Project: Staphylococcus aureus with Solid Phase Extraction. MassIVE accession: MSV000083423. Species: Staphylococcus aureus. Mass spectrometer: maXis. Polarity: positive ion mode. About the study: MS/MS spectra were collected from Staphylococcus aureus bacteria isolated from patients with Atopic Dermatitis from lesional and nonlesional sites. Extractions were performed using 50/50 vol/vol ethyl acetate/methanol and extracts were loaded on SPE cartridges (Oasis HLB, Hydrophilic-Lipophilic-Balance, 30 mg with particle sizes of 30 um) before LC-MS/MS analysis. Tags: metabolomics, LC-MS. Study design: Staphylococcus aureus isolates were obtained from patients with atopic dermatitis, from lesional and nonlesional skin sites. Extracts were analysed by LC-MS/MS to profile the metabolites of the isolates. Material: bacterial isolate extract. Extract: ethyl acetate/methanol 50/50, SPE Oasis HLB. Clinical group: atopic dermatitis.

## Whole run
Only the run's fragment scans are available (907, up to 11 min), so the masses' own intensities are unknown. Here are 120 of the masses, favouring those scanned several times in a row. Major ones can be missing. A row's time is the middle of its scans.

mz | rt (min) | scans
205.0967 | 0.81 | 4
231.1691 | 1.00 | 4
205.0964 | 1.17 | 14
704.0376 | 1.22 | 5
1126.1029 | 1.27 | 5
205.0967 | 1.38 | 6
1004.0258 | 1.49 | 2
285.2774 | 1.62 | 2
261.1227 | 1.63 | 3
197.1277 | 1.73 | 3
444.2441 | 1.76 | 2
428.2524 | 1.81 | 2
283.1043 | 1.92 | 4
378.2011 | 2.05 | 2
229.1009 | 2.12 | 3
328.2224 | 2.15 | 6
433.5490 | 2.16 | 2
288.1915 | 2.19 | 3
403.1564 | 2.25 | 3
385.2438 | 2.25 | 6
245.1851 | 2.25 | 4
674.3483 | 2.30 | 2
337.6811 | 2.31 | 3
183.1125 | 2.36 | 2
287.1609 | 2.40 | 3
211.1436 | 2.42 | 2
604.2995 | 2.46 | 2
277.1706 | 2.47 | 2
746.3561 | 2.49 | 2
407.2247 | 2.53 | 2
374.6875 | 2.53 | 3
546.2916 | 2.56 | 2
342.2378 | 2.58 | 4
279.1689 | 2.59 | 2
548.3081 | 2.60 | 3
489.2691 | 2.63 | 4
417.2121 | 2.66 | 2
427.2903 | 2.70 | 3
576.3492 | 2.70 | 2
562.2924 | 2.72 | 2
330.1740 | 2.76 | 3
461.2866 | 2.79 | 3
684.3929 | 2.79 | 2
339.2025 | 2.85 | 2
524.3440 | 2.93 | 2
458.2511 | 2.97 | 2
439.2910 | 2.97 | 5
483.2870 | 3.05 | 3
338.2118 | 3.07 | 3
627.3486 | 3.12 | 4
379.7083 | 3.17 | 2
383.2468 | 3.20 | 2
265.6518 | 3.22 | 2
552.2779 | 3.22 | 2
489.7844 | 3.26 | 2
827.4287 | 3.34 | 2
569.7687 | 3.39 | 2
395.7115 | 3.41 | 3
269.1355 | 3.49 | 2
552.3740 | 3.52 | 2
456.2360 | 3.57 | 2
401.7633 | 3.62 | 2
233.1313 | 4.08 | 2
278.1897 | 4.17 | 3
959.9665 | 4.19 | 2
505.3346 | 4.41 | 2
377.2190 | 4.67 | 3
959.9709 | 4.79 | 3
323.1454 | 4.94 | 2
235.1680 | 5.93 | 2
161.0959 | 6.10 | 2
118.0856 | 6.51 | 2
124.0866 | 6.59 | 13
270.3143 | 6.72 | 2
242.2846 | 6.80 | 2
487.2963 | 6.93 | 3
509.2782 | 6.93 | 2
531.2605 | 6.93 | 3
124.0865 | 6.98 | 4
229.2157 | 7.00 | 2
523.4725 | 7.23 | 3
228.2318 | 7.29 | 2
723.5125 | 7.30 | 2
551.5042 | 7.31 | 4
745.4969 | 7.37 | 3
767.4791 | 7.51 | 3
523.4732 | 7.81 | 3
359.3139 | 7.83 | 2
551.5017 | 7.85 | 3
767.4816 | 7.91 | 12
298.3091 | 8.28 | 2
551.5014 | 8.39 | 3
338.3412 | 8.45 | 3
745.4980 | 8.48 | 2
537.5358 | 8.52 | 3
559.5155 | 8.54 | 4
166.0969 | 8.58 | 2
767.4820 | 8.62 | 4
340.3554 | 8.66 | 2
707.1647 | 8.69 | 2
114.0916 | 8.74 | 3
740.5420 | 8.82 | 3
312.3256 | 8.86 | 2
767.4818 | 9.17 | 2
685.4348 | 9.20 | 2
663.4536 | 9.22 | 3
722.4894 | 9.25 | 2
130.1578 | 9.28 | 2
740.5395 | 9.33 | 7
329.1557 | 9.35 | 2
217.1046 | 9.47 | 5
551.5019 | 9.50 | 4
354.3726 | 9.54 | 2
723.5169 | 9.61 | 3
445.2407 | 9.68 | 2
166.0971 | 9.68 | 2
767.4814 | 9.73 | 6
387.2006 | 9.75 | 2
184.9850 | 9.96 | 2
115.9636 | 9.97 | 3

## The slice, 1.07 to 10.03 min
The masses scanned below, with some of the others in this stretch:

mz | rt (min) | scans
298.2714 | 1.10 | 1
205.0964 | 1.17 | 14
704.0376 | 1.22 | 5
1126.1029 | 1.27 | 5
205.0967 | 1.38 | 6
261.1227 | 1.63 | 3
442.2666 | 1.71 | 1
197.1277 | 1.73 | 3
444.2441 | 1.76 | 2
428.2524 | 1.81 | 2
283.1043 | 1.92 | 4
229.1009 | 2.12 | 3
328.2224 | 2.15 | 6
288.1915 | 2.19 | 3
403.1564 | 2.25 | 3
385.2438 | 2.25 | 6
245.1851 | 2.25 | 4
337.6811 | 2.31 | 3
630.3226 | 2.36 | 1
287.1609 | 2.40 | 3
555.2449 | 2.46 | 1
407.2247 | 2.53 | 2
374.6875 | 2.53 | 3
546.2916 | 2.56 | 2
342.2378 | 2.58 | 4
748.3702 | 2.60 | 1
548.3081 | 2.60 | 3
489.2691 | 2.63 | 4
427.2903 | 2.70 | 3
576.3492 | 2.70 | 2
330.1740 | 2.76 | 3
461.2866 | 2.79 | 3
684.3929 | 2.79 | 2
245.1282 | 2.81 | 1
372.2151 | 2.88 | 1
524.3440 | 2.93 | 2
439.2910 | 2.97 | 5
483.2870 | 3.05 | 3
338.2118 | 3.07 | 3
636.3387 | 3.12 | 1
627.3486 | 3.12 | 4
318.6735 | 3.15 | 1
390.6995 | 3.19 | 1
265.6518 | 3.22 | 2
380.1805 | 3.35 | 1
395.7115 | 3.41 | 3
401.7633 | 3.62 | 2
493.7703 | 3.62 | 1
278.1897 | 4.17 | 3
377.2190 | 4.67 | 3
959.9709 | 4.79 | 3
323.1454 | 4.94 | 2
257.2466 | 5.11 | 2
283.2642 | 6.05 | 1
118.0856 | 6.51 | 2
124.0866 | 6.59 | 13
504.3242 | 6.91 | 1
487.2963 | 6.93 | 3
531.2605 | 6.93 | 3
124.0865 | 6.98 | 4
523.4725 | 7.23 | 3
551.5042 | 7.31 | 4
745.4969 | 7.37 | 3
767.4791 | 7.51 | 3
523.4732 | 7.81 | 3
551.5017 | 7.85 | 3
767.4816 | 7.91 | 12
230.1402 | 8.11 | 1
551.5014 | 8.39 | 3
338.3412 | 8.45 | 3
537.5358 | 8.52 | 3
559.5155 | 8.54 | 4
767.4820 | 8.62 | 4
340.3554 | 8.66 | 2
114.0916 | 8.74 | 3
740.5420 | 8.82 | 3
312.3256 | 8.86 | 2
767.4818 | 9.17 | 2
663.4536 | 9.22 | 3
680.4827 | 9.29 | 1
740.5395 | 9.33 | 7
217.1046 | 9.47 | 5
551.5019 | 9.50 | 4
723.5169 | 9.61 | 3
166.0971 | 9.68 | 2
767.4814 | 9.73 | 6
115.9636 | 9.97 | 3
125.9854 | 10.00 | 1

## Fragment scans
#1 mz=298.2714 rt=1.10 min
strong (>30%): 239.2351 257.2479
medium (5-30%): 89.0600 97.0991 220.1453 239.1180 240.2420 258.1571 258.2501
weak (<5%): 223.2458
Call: By mass alone: 97.0991 C7H13+, 89.0600 C4H9O2+. Candidate ion formulas, none certain: C18H36NO2+, score 0.43. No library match.

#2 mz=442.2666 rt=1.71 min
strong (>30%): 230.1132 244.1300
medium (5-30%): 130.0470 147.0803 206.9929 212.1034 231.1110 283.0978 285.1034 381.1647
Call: C20H36N5O6+; most likely C20H35N5O6 as [M+H]+. No structure assigned.
Fragment ions:
  m/z 244.1300 C10H18N3O4+ (C10H18N2O2 lost)
  m/z 231.1110 C13H15N2O2+
  m/z 230.1132 C9H16N3O4+
  m/z 212.1034 C9H14N3O3+
  m/z 147.0803 C10H11O+

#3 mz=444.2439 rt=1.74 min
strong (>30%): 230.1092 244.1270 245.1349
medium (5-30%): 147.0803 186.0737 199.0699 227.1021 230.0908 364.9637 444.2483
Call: C19H34N5O7+; most likely C19H33N5O7 as [M+H]+. No structure assigned.
Fragment ions:
  m/z 444.2483 C19H34N5O7+ precursor
  m/z 245.1349 C12H21O5+ (C7H13N5O2 lost)
  m/z 230.0908 C12H12N3O2+
  m/z 227.1021 C10H15N2O4+
  m/z 199.0699 C8H11N2O4+
  m/z 147.0803 C10H11O+
Candidates for C19H33N5O7 [M+H]+, with the chance of each:
  0.09 CCC(C)C(NC(=O)C(N)CO)C(=O)N1CCCC1C(=O)NC(CCC(N)=O)C(=O)O (in silico)
  0.06 CC(C)CC(NC(=O)C(N)CO)C(=O)N1CCCC1C(=O)NC(CCC(N)=O)C(=O)O (in silico)
  0.85 none of these

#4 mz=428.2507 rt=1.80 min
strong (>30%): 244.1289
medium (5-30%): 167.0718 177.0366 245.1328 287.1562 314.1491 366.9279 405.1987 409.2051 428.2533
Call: C19H34N5O6+; most likely C19H33N5O6 as [M+H]+. No structure assigned. Class: Polypeptides.
Fragment ions:
  m/z 428.2533 C19H34N5O6+ precursor
  m/z 314.1491 C17H20N3O3+
  m/z 287.1562 C13H23N2O5+ (C6H11N3O lost)
  m/z 244.1289 C10H18N3O4+ (C9H16N2O2 lost)
Candidates for C19H33N5O6 [M+H]+, with the chance of each:
  0.14 CCC(C)C(NC(=O)C(C)N)C(=O)N1CCCC1C(=O)NC(CCC(N)=O)C(=O)O (in silico)
  0.09 CC(C)CC(NC(=O)C(C)N)C(=O)N1CCCC1C(=O)NC(CCC(N)=O)C(=O)O (in silico)
  0.77 none of these

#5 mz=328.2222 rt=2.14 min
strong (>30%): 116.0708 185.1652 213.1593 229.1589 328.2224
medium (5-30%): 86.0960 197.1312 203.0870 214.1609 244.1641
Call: C16H30N3O4+; most likely C16H29N3O4 as [M+H]+. No structure assigned. Class: Carboxylic acids and derivatives.
Fragment ions:
  m/z 328.2224 C16H30N3O4+ precursor
  m/z 244.1641 C11H22N3O3+ (C5H8O lost)
  m/z 213.1593 C11H21N2O2+ (C5H9NO2 lost)
  m/z 197.1312 C15H17+
  m/z 185.1652 C10H21N2O+ (C6H9NO3 lost)
  m/z 116.0708 C5H10NO2+
  m/z 86.0960 C5H12N+
Candidates for C16H29N3O4 [M+H]+, with the chance of each:
  0.04 Val-Ile-Pro, CCC(C)C(NC(=O)C(N)C(C)C)C(=O)N1CCCC1C(=O)O
  0.04 Val-Leu-Pro, CC(C)CC(NC(=O)C(N)C(C)C)C(=O)N1CCCC1C(=O)O
  0.03 Ile-Val-Pro, CCC(C)C(N)C(=O)NC(C(=O)N1CCCC1C(=O)O)C(C)C
  0.89 none of these

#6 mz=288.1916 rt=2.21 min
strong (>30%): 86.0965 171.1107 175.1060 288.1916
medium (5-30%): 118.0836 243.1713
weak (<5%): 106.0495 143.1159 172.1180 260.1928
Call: C13H26N3O4+; most likely C13H25N3O4 as [M+H]+. No structure assigned.
Fragment ions:
  m/z 288.1916 C13H26N3O4+ precursor
  m/z 243.1713 C12H23N2O3+ (CH3NO lost)
  m/z 175.1060 C7H15N2O3+ (C6H11NO lost)
  m/z 171.1107 C8H15N2O2+ (C5H11NO2 lost)
  m/z 143.1159 C7H15N2O+ (C6H11NO3 lost)
  m/z 106.0495 C3H8NO3+ (C10H18N2O lost)
  m/z 86.0965 C5H12N+
Candidates for C13H25N3O4 [M+H]+, with the chance of each:
  0.05 Ile-Gly-Val, CCC(C)C(N)C(=O)NCC(=O)NC(C(=O)O)C(C)C
  0.05 Leu-Gly-Val, CC(C)CC(N)C(=O)NCC(=O)NC(C(=O)O)C(C)C
  0.90 none of these

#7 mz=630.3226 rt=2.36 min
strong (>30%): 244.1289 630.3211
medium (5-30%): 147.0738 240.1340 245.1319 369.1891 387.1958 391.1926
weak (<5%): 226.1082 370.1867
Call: C30H44N7O8+; most likely C30H43N7O8 as [M+H]+. No structure assigned. Class: Polypeptides.
Fragment ions:
  m/z 630.3211 C30H44N7O8+ precursor
  m/z 240.1340 C11H18N3O3+
Candidates for C30H43N7O8 [M+H]+, with the chance of each:
  0.23 NCCCCC(NC(=O)C1CCC(=O)N1)C(=O)NC(Cc1ccccc1)C(=O)N1CCCC1C(=O)NC(CCC(N)=O)C(=O)O (in silico)
  0.77 none of these

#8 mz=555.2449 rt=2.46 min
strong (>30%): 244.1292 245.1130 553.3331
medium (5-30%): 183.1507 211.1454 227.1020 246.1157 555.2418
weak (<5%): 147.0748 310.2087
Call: C28H35N4O8+; most likely C28H34N4O8 as [M+H]+. No structure assigned. Class: Polypeptides.
Fragment ions:
  m/z 555.2418 C28H35N4O8+ precursor
  m/z 245.1130 C10H17N2O5+
  m/z 244.1292 C10H18N3O4+
  m/z 227.1020 C10H15N2O4+
  m/z 147.0748 C5H11N2O3+
Candidates for C28H34N4O8 [M+H]+, with the chance of each:
  0.21 NC(Cc1ccccc1)C(=O)NC(Cc1ccc(O)cc1)C(=O)N1CCCC1C(=O)NC(CCC(=O)O)C(=O)O (in silico)
  0.79 none of these

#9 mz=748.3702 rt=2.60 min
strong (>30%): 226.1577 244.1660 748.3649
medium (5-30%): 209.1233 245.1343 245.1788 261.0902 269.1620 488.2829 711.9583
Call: Best ion formula, uncertain: C35H54N7O9S+.
Fragment ions:
  m/z 748.3649 C35H54N7O9S+ precursor
  m/z 245.1788 C11H25N4S+
  m/z 226.1577 C16H20N+
  m/z 209.1233 C6H17N4O4+
Candidates for C35H53N7O9S [M+H]+, with the chance of each:
  0.20 CSCCC(NC(=O)C(N)CCC(=O)O)C(=O)N1CCCC1C(=O)NC(Cc1ccccc1)C(=O)N1CCCC1C(=O)NC(CCCCN)C(=O)O
  0.80 none of these

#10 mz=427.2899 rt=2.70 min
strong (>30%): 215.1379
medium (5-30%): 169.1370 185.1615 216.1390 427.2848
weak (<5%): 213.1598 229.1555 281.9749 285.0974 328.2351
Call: C21H39N4O5+; most likely C21H38N4O5 as [M+H]+. No structure assigned. Class: Polypeptides.
Fragment ions:
  m/z 427.2848 C21H39N4O5+ precursor
  m/z 215.1379 C10H19N2O3+

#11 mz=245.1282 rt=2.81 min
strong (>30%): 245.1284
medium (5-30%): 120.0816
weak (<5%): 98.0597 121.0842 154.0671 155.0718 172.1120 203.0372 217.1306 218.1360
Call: Composition C14H17N2O2+; not identified further. Class: Carboxylic acids and derivatives.
Fragment ions:
  m/z 245.1284 C14H17N2O2+ precursor
  m/z 217.1306 C13H17N2O+ (CO lost)
  m/z 172.1120 C12H14N+ (C2H3NO2 lost)
  m/z 120.0816 C8H10N+ (C6H7NO2 lost)
  m/z 98.0597 C5H8NO+ (C9H9NO lost)

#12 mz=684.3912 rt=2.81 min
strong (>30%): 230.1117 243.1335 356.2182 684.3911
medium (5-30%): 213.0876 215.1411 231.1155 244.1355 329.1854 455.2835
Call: C31H54N7O10+; most likely C31H53N7O10 as [M+H]+. No structure assigned. Class: Carboxylic acids and derivatives.
Fragment ions:
  m/z 684.3911 C31H54N7O10+ precursor
  m/z 215.1411 C15H19O+

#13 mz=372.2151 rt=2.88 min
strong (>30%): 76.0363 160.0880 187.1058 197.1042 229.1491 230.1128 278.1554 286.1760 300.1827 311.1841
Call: Formula: undetermined. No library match.

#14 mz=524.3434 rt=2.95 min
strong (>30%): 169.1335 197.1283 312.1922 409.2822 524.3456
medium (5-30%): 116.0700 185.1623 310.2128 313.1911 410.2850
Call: C26H46N5O6+; most likely C26H45N5O6 as [M+H]+. No structure assigned. Class: Polypeptides.
Fragment ions:
  m/z 524.3456 C26H46N5O6+ precursor
  m/z 312.1922 C15H26N3O4+
  m/z 310.2128 C16H28N3O3+
  m/z 197.1283 C10H17N2O2+
  m/z 169.1335 C9H17N2O+
  m/z 116.0700 C5H10NO2+
Candidates for C26H45N5O6 [M+H]+, with the chance of each:
  0.45 CC(C)CC(NC(=O)C(N)C(C)C)C(=O)N1CCCC1C(=O)NC(C(=O)N1CCCC1C(=O)O)C(C)C
  0.05 CCC(C)C(NC(=O)C(N)C(C)C)C(=O)N1CCCC1C(=O)NC(C(=O)N1CCCC1C(=O)O)C(C)C (in silico)
  0.50 none of these

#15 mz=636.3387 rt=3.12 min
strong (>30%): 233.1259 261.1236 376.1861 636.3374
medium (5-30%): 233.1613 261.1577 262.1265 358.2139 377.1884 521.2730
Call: C34H46N5O7+; most likely C34H45N5O7 as [M+H]+. No structure assigned.
Fragment ions:
  m/z 636.3374 C34H46N5O7+ precursor
  m/z 521.2730 C29H37N4O5+ (C5H9NO2 lost)
  m/z 233.1613 C9H21N4O3+
Candidates for C34H45N5O7 [M+H]+, with the chance of each:
  0.12 CCC(C)C(NC(=O)C(N)Cc1ccccc1)C(=O)N1CCCC1C(=O)NC(Cc1ccc(O)cc1)C(=O)N1CCCC1C(=O)O (in silico)
  0.03 CC(C)CC(NC(=O)C(N)Cc1ccccc1)C(=O)N1CCCC1C(=O)NC(Cc1ccc(O)cc1)C(=O)N1CCCC1C(=O)O (in silico)
  0.85 none of these

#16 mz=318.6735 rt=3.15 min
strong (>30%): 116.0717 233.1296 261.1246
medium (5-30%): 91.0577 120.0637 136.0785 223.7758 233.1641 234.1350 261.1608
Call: By mass alone: 116.0717 C5H10NO2+. Formula: undetermined. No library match.

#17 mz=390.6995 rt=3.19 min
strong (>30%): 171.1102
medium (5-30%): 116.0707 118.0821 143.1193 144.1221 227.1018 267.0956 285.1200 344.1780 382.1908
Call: By mass alone: 144.1221 C5H14N5+, 116.0707 C5H10NO2+. Formula: undetermined. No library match.

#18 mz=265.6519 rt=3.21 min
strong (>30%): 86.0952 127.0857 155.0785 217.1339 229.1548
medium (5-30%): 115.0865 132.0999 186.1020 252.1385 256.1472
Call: Formula: undetermined. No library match.

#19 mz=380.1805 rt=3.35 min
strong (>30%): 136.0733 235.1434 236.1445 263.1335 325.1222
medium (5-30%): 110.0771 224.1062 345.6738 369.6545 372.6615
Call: Candidate ion formulas, none certain: C18H26N3O6+, score 0.09. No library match.

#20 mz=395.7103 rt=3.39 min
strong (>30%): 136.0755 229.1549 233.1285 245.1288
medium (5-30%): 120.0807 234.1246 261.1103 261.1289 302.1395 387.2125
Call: By mass alone: 120.0807 C8H10N+. Often a marker: 120.0807 (phenylalanine immonium); isomers are possible. Formula: undetermined. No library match.

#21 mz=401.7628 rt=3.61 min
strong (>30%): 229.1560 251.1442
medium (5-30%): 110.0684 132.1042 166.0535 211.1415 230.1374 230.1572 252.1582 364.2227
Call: Formula: undetermined. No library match.

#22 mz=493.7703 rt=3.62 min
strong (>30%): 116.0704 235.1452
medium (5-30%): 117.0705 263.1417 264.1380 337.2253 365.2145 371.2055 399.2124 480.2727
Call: By mass alone: 116.0704 C5H10NO2+. Formula: undetermined. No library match.

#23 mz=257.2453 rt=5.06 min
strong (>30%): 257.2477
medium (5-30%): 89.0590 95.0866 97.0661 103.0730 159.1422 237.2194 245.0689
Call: C16H33O2+; most likely C16H32O2 as [M+H]+. No structure assigned. Class: Fatty Acyls.
Fragment ions:
  m/z 257.2477 C16H33O2+ precursor
  m/z 97.0661 C6H9O+
  m/z 95.0866 C7H11+

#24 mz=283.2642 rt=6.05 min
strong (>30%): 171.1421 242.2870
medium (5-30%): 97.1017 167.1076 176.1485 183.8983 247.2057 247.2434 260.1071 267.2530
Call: Losses from the precursor: 2 H2O to 247.2434. By mass alone: 97.1017 C7H13+. Formula: undetermined. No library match.

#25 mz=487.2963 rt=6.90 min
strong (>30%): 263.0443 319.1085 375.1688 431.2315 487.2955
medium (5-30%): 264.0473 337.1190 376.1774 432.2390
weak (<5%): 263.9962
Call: Tentatively CC(C)(C)c1cc2c(c(C(C)(C)C)c1)OP(=O)(O)Oc1c(cc(C(C)(C)C)cc1C(C)(C)C)C2 (C29H43O4P, [M+H]+). Class: Organic phosphoric acids and derivatives.
Fragment ions:
  m/z 487.2955 C29H44O4P+ precursor
  m/z 431.2315 C25H36O4P+ (C4H8 lost)
  m/z 375.1688 C21H28O4P+ (C8H16 lost)
  m/z 319.1085 C17H20O4P+ (C12H24 lost)
  m/z 263.0443 C13H12O4P+
Candidates for C29H43O4P [M+H]+, with the chance of each:
  0.56 CC(C)(C)c1cc2c(c(C(C)(C)C)c1)OP(=O)(O)Oc1c(cc(C(C)(C)C)cc1C(C)(C)C)C2
  0.03 COP1(=O)Oc2c(cc(C(C)(C)C)cc2C(C)(C)C)-c2cc(C(C)(C)C)cc(C(C)(C)C)c2O1
  0.03 CC(C)(C)c1cc(C(C)(C)C)c2cc1Cc1cc(c(C(C)(C)C)cc1C(C)(C)C)OP(=O)(O)O2
  0.38 none of these

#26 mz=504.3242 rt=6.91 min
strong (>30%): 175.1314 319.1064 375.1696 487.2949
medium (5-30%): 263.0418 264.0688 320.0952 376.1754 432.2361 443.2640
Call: Appears at about the same time as scan 25, and the two masses fit one molecule, C29H43O4P, as [M+H]+ there and [M+NH4]+ here. The ion is then C29H47NO4P+.
Fragment ions:
  m/z 487.2949 C29H44O4P+ (NH3 lost)
  m/z 375.1696 C21H28O4P+ (C8H19N lost)
  m/z 319.1064 C17H20O4P+ (C12H27N lost)

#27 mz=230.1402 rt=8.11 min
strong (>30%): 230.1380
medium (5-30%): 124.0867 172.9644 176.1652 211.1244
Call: Best ion formula, uncertain: C12H16N5+. Another ion of the same compound would help confirm this.

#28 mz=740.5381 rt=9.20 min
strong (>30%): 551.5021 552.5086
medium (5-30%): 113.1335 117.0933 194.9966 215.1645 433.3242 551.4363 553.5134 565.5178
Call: Fragments are those of a phosphatidylglycerol (or its isomer BMP). Mass fits PG 32:0, C38H75O10P, as [M+NH4]+.
Fragment ions:
  m/z 565.5178 C36H69O4+
  m/z 551.5021 C35H67O4+
  m/z 215.1645 C12H23O3+
  m/z 113.1335 C8H17+

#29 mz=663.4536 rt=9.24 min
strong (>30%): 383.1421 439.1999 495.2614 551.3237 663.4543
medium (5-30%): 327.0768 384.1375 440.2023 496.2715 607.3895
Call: Composition C42H64O4P+; not identified further. Class: Organic phosphoric acids and derivatives.
Fragment ions:
  m/z 663.4543 C42H64O4P+ precursor
  m/z 607.3895 C38H56O4P+ (C4H8 lost)
  m/z 551.3237 C34H48O4P+ (C8H16 lost)
  m/z 495.2614 C30H40O4P+ (C12H24 lost)
  m/z 439.1999 C26H32O4P+
  m/z 383.1421 C22H24O4P+

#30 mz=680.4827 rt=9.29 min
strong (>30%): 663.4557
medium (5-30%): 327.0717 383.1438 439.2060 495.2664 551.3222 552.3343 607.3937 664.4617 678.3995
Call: [M+NH4]+ of C42H63O4P, probably Tris(2,4-di-tert-butylphenyl)phosphate, CC(C)(C)c1ccc(OP(=O)(Oc2ccc(C(C)(C)C)cc2C(C)(C)C)Oc2ccc(C(C)(C)C)cc2C(C)(C)C)c(C(C)(C)C)c1. Class: Organic phosphoric acids and derivatives.
Fragment ions:
  m/z 663.4557 C42H64O4P+ (NH3 lost)
  m/z 607.3937 C38H56O4P+ (C4H11N lost)
  m/z 551.3222 C34H48O4P+ (C8H19N lost)
  m/z 495.2664 C30H40O4P+ (C12H27N lost)
  m/z 439.2060 C26H32O4P+
Candidates for C42H63O4P [M+NH4]+, with the chance of each:
  0.73 Tris(2,4-di-tert-butylphenyl)phosphate, CC(C)(C)c1ccc(OP(=O)(Oc2ccc(C(C)(C)C)cc2C(C)(C)C)Oc2ccc(C(C)(C)C)cc2C(C)(C)C)c(C(C)(C)C)c1
  0.27 none of these

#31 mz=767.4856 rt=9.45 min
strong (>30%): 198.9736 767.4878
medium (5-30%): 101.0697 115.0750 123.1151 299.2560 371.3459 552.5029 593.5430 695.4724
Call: By mass alone: 101.0697 C4H9N2O+. Formula: undetermined. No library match.

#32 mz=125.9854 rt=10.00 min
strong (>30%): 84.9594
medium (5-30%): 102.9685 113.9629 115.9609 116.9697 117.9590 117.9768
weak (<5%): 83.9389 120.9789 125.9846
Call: Likely inorganic or metal-containing ion.

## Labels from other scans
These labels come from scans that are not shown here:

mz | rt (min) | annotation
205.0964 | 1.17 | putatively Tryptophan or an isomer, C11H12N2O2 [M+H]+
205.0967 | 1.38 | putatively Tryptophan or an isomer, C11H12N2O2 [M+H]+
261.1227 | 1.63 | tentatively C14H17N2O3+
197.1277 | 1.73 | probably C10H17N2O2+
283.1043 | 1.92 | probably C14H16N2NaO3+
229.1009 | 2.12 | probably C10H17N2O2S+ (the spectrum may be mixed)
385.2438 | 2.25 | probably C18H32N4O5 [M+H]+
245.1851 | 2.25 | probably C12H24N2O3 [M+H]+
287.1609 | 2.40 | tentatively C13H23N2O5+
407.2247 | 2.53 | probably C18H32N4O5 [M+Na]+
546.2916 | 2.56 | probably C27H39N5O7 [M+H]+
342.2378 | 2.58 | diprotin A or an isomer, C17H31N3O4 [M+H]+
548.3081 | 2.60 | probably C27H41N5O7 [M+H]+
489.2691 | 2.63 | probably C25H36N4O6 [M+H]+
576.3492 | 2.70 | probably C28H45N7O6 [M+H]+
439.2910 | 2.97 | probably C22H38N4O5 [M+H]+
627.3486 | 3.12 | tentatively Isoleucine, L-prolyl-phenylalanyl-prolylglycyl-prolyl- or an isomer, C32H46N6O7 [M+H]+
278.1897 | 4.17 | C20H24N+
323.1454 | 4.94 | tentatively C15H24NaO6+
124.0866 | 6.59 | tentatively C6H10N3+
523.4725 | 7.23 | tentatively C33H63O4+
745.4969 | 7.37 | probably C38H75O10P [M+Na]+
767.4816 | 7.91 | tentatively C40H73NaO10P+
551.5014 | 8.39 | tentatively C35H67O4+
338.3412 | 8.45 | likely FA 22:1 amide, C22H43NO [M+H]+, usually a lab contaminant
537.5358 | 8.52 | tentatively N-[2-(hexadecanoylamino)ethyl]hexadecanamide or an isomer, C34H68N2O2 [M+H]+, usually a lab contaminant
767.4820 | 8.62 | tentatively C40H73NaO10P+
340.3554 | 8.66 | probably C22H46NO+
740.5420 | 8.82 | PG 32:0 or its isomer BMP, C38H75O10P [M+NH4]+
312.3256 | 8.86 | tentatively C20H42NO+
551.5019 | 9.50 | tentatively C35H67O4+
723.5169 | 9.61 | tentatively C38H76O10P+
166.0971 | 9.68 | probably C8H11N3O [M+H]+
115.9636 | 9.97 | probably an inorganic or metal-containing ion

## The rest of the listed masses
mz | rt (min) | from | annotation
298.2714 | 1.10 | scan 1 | unknown
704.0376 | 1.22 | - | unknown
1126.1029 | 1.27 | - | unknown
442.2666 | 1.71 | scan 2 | probably C20H35N5O6 [M+H]+
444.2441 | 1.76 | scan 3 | probably C19H33N5O7 [M+H]+
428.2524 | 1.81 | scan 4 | probably C19H33N5O6 [M+H]+
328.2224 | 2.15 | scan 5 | probably C16H29N3O4 [M+H]+
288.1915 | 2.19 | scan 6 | probably C13H25N3O4 [M+H]+
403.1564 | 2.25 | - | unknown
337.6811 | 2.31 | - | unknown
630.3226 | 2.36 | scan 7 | probably C30H43N7O8 [M+H]+
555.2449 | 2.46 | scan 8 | probably C28H34N4O8 [M+H]+
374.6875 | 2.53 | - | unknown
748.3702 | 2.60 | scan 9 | tentatively C35H54N7O9S+
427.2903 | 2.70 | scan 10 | probably C21H38N4O5 [M+H]+
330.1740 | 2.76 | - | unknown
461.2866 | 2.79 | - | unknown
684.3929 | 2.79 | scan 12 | probably C31H53N7O10 [M+H]+
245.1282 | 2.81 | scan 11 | C14H17N2O2+
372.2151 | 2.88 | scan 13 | unknown
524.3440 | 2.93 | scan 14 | probably C26H45N5O6 [M+H]+
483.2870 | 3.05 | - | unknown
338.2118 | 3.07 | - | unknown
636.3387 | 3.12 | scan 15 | probably C34H45N5O7 [M+H]+
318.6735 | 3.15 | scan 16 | unknown
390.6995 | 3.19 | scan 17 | unknown
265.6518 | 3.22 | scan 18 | unknown
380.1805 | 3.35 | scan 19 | unknown
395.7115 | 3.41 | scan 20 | unknown
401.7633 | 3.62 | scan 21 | unknown
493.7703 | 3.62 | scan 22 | unknown
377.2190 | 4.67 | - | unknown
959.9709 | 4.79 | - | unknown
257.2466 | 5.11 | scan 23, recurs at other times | probably C16H32O2 [M+H]+ (perhaps background, or a peak's tail)
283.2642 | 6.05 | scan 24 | unknown
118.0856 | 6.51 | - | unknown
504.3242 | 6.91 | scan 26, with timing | probably [M+NH4]+ of the molecule that gives 487.2963 (C29H43O4P), usually a lab contaminant
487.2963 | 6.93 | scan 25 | tentatively CC(C)(C)c1cc2c(c(C(C)(C)C)c1)OP(=O)(O)Oc1c(cc(C(C)(C)C)cc1C(C)(C)C)C2, C29H43O4P [M+H]+, usually a lab contaminant
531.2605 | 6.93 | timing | probably [M+2Na-H]+ of the molecule that gives 487.2963 (C29H43O4P), usually a lab contaminant
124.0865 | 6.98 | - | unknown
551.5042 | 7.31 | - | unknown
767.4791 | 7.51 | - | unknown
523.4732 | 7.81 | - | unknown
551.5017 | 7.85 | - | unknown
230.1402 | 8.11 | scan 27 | tentatively C12H16N5+
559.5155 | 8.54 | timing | probably [M+Na]+ of the molecule that gives 537.5358 (tentatively N-[2-(hexadecanoylamino)ethyl]hexadecanamide or an isomer), usually a lab contaminant
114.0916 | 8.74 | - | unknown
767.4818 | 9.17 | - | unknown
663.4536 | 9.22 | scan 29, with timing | probably [M+H]+ of the molecule that gives 680.4827 (likely Tris(2,4-di-tert-butylphenyl)phosphate), usually a lab contaminant
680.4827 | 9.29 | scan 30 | likely Tris(2,4-di-tert-butylphenyl)phosphate, C42H63O4P [M+NH4]+, usually a lab contaminant
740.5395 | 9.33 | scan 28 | PG 32:0 or its isomer BMP, C38H75O10P [M+NH4]+
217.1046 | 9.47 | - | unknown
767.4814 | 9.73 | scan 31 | unknown
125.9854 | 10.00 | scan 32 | probably an inorganic or metal-containing ion

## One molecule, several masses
- At 6.93 min, 3 masses probably come from one molecule, tentatively CC(C)(C)c1cc2c(c(C(C)(C)C)c1)OP(=O)(O)Oc1c(cc(C(C)(C)C)cc1C(C)(C)C)C2 (C29H43O4P), usually a lab contaminant: 487.2963 [M+H]+, 504.3242 [M+NH4]+ and 531.2605 [M+2Na-H]+.
- At 8.52 min, 2 masses probably come from one molecule, tentatively N-[2-(hexadecanoylamino)ethyl]hexadecanamide or an isomer (C34H68N2O2), usually a lab contaminant: 537.5358 [M+H]+ and 559.5155 [M+Na]+.
- At 9.29 min, 2 masses probably come from one molecule, likely Tris(2,4-di-tert-butylphenyl)phosphate (C42H63O4P), usually a lab contaminant: 680.4827 [M+NH4]+ and 663.4536 [M+H]+.